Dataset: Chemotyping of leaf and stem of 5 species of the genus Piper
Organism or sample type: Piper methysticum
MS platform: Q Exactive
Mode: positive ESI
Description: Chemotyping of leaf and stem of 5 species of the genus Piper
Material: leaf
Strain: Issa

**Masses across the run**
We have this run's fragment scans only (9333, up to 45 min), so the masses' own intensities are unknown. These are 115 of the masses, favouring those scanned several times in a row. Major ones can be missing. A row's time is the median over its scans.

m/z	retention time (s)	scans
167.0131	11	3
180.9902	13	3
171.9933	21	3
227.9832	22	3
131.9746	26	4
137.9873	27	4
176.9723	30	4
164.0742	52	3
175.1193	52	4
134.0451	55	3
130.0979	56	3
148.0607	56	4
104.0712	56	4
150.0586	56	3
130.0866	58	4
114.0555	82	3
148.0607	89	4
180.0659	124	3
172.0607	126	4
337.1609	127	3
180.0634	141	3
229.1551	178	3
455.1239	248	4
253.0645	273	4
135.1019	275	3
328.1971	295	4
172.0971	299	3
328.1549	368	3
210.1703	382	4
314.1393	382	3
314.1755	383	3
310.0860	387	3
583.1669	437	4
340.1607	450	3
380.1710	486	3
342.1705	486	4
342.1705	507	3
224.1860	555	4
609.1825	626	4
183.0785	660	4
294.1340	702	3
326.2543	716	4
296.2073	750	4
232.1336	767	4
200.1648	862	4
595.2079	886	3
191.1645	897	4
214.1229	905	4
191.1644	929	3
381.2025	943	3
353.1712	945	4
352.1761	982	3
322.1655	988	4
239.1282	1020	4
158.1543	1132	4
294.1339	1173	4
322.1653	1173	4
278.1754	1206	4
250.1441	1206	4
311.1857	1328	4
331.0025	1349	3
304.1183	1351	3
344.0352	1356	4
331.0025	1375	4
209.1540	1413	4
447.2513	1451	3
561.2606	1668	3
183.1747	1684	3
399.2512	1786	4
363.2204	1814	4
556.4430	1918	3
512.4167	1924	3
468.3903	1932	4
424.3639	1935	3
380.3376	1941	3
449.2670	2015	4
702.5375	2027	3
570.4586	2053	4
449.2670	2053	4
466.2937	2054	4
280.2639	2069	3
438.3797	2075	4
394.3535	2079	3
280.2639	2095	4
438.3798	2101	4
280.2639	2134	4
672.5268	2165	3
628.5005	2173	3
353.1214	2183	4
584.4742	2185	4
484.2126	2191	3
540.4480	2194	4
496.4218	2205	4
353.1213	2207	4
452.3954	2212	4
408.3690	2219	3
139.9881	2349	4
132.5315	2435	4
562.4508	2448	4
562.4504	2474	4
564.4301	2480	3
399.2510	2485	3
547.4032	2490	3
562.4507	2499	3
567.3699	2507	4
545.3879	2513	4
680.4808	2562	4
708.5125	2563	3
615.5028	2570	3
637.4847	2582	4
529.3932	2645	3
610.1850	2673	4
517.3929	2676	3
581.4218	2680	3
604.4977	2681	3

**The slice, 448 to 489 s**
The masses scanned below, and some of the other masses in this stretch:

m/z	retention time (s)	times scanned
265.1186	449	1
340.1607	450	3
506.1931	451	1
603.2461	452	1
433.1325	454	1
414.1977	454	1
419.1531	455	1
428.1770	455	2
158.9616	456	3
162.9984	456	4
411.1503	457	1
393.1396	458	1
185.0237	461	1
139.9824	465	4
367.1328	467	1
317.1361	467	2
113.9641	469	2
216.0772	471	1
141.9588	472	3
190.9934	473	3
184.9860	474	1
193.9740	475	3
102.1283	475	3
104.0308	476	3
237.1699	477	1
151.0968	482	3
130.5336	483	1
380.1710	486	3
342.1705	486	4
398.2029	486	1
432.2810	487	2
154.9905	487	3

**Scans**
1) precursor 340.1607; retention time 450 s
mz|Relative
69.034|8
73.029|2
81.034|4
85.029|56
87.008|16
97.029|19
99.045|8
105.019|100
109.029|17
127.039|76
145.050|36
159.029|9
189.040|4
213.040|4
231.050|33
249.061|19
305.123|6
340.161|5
Assigned ions: 145.050 C6H9O4+, 127.039 C6H7O3+, 109.029 C6H5O2+, 105.019 C3H5O4+, 97.029 C5H5O2+, 85.029 C4H5O2+. C13H26NO9+; most likely C13H22O9 as [M+NH4]+. No structure assigned. Confidence 0.99.
Candidates for C13H22O9 [M+NH4]+, with the chance of each: CCCCOC1OC(COC(=O)CC(=O)O)C(O)C(O)C1O (in silico), p=11%; CC(C)COC1OC(COC(=O)CC(=O)O)C(O)C(O)C1O (in silico), p=3%; not listed, p=86%

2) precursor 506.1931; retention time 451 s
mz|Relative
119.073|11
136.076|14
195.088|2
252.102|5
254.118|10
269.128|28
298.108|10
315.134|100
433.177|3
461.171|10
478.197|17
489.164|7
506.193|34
Assigned product ions: 478.197 C26H28N3O6+, 315.134 C17H19N2O4+, 269.128 C16H17N2O2+. C27H28N3O7+; most likely C27H27N3O7 as [M+H]+. No structure assigned. Confidence 0.99. Likely class: Carboxylic acids and derivatives.
Candidates for C27H27N3O7 [M+H]+, with the chance of each: NC1Cc2ccc(O)c(c2)Oc2ccc(cc2)CC(C(=O)O)NC(=O)C(Cc2ccc(O)cc2)NC1=O (in silico), p=12%; NC1Cc2ccc(cc2)Oc2cc(ccc2O)CC(C(=O)O)NC(=O)C(Cc2ccc(O)cc2)NC1=O (in silico), p=4%; not listed, p=84%

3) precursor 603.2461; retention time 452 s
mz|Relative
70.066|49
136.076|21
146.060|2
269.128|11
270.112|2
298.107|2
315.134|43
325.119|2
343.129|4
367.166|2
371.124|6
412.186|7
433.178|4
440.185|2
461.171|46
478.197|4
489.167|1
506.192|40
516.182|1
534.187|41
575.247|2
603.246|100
Assigned product ions: 534.187 C28H28N3O8+, 506.192 C27H28N3O7+, 461.171 C26H25N2O6+, 315.134 C17H19N2O4+, 136.076 C8H10NO+, 70.066 C4H8N+. C32H35N4O8+; most likely C32H34N4O8 as [M+H]+. No structure assigned. Confidence 0.97.

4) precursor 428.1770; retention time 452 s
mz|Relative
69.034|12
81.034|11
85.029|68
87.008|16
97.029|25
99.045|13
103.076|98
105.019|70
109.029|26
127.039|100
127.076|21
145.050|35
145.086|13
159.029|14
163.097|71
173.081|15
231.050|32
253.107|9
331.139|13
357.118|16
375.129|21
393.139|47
Fragments: 163.097 C7H15O4+, 127.039 C6H7O3+, 105.019 C3H5O4+, 103.076 C5H11O2+. C16H30NO12+; most likely C16H26O12 as [M+NH4]+. No structure assigned. Confidence 0.98.

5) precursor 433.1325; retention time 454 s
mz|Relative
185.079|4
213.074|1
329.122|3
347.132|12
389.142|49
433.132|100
Appears at about the same time as scan 4, and together they fit one molecule, C16H26O12, as [M+NH4]+ there and [M+Na]+ here. That would make the ion C16H26NaO12+.

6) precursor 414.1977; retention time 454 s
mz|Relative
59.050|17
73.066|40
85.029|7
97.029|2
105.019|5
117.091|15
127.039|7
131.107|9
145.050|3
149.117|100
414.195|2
Fragment formulas: 149.117 C7H17O3+, 73.066 C4H9O+. C16H32NO11+; most likely C16H28O11 as [M+NH4]+. No structure assigned. Confidence 0.99.

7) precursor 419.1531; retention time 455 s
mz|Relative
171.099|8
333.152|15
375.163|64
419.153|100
Comes out with scan 6, and the two masses fit one molecule, C16H28O11, as [M+NH4]+ there and [M+Na]+ here. That would make the ion C16H28NaO11+.

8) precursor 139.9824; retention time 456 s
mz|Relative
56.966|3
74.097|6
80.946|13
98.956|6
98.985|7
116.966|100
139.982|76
Reads as inorganic or metal-containing ion. This scan alone may not settle the call. Confidence 0.78.

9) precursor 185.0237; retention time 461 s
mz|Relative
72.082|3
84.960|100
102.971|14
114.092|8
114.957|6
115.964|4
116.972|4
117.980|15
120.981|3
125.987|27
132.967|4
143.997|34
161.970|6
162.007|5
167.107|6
Reads as inorganic or metal-containing ion. Confidence 0.80.

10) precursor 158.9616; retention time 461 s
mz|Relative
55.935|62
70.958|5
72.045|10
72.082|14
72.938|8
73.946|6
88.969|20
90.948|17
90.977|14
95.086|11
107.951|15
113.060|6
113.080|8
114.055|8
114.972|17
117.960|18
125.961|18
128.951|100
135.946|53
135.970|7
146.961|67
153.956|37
Reads as salt cluster ion. Confidence 0.80.

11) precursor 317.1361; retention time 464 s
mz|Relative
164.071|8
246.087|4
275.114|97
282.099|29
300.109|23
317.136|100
Precursor loses NH3 to 300.109, H2O + NH3 to 282.099. Tentative formulas, best first: C14H25N2O2S2+, score 0.29. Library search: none.

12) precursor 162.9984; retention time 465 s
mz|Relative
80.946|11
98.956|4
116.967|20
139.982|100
Reads as inorganic or metal-containing ion. Confidence 0.80.

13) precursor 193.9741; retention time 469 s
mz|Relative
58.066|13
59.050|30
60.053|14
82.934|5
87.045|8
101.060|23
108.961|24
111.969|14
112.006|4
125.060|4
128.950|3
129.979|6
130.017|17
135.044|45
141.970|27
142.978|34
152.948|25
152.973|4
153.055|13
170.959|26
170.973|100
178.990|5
Formula: undetermined. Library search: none.

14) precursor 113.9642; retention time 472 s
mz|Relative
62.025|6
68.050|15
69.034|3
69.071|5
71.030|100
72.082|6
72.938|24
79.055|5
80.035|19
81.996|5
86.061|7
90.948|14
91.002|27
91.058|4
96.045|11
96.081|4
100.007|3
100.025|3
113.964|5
Likely iron adduct ion: FeC2H4NO+. This scan alone may not settle the call. Confidence 0.95.

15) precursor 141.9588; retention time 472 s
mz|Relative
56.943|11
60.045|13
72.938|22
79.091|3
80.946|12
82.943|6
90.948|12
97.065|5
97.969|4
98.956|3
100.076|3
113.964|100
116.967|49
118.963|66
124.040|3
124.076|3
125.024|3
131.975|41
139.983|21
Reads as inorganic or metal-containing ion. Confidence 0.80.

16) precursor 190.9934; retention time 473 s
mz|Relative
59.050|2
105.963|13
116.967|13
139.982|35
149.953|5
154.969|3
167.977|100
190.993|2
Reads as inorganic or metal-containing ion. Confidence 0.80.

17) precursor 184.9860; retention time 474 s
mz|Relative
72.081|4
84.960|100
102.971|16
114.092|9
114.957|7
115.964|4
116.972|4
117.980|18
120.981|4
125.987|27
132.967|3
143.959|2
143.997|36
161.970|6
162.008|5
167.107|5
Reads as inorganic or metal-containing ion. Confidence 0.80.

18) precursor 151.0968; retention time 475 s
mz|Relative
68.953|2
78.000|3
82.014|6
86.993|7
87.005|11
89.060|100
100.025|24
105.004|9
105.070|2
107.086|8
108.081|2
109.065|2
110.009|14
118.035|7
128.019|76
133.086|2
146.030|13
[M+H]+ of C6H14O4, probably Triethylene glycol, OCCOCCOCCO. Some main peaks are unassigned, so the spectrum may be mixed.

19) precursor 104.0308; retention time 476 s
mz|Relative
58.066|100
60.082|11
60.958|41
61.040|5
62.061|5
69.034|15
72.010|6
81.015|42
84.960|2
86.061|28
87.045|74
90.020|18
Formula: undetermined. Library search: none.

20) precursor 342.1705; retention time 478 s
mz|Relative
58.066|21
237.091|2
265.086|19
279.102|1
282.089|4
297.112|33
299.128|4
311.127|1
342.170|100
Precursor loses C2H7N to 297.112. Peaks explained: 299.128 C18H19O4+, 297.112 C18H17O4+, 265.086 C17H13O3+, 237.091 C16H13O2+, 58.066 C3H8N+. Ion formula C20H24NO4+; adduct and structure open. Confidence 1.00. Likely class: Aporphines.

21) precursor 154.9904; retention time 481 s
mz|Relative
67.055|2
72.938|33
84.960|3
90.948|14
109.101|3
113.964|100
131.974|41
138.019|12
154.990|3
Reads as inorganic or metal-containing ion. Confidence 0.80.

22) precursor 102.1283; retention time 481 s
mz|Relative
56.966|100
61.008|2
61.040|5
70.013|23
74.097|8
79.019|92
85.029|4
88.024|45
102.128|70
Tentative composition C6H16N+. This spectrum alone may not be enough to confirm it. Some main peaks are unassigned, so the spectrum may be mixed.

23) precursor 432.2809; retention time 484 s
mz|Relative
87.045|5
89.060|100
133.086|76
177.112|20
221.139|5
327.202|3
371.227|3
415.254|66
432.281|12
Precursor loses NH3 to 415.254. Peaks explained: 415.254 C18H39O10+, 221.139 C10H21O5+, 177.112 C8H17O4+, 133.086 C6H13O3+, 89.060 C4H9O2+, 87.045 C4H7O2+. [M+NH4]+ of C18H38O10, probably Nonaethylene glycol, OCCOCCOCCOCCOCCOCCOCCOCCOCCO. Confidence 0.88. Likely class: Organooxygen compounds.
Candidates for C18H38O10 [M+NH4]+, with the chance of each: Nonaethylene glycol, OCCOCCOCCOCCOCCOCCOCCOCCOCCO, p=88%; not listed, p=12%

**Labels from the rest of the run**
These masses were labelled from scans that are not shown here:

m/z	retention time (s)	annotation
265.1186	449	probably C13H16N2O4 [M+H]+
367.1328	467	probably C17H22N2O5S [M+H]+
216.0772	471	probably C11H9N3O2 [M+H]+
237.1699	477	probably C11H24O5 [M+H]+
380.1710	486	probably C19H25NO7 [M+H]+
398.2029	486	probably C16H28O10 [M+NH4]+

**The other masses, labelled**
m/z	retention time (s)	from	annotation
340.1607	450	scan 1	probably C13H22O9 [M+NH4]+
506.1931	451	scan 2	probably C27H27N3O7 [M+H]+
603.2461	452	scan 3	probably C32H34N4O8 [M+H]+
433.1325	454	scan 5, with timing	probably [M+Na]+ of the molecule that gives 428.1770 (C16H26O12)
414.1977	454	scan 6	probably C16H28O11 [M+NH4]+
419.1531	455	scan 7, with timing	probably [M+Na]+ of the molecule that gives 414.1977 (C16H28O11)
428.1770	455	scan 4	probably C16H26O12 [M+NH4]+
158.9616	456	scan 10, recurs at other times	probably a salt cluster ion (perhaps background, or a peak's tail)
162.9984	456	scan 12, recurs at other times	probably an inorganic or metal-containing ion (perhaps background, or a peak's tail)
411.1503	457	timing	probably [M+H]+ of the molecule that gives 428.1770 (C16H26O12)
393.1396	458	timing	probably [M+H-H2O]+ of the molecule that gives 428.1770 (C16H26O12)
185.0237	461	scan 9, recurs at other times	probably an inorganic or metal-containing ion (perhaps background, or a peak's tail)
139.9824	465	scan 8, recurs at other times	probably an inorganic or metal-containing ion (perhaps background, or a peak's tail)
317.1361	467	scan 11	not assigned
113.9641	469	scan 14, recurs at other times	probably an iron adduct ion (perhaps background, or a peak's tail)
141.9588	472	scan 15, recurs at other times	probably an inorganic or metal-containing ion (perhaps background, or a peak's tail)
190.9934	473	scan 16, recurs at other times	probably an inorganic or metal-containing ion (perhaps background, or a peak's tail)
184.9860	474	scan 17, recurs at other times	probably an inorganic or metal-containing ion (perhaps background, or a peak's tail)
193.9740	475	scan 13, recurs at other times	not assigned (perhaps background, or a peak's tail)
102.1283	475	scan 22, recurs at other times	tentatively C6H16N+ (the spectrum may be mixed) (perhaps background, or a peak's tail)
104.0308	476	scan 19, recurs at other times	not assigned (perhaps background, or a peak's tail)
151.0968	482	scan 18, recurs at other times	likely Triethylene glycol, C6H14O4 [M+H]+ (the spectrum may be mixed), usually a lab contaminant (perhaps background, or a peak's tail)
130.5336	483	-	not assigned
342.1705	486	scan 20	C20H24NO4+
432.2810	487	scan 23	likely Nonaethylene glycol, C18H38O10 [M+NH4]+, usually a lab contaminant
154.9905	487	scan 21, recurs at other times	probably an inorganic or metal-containing ion (perhaps background, or a peak's tail)

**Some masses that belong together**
- At 454 s, 2 masses probably come from one molecule, C16H28O11: 414.1977 [M+NH4]+ and 419.1531 [M+Na]+.
- At 455 s, 4 masses probably come from one molecule, C16H26O12: 428.1770 [M+NH4]+, 411.1503 [M+H]+, 433.1325 [M+Na]+ and 393.1396 [M+H-H2O]+.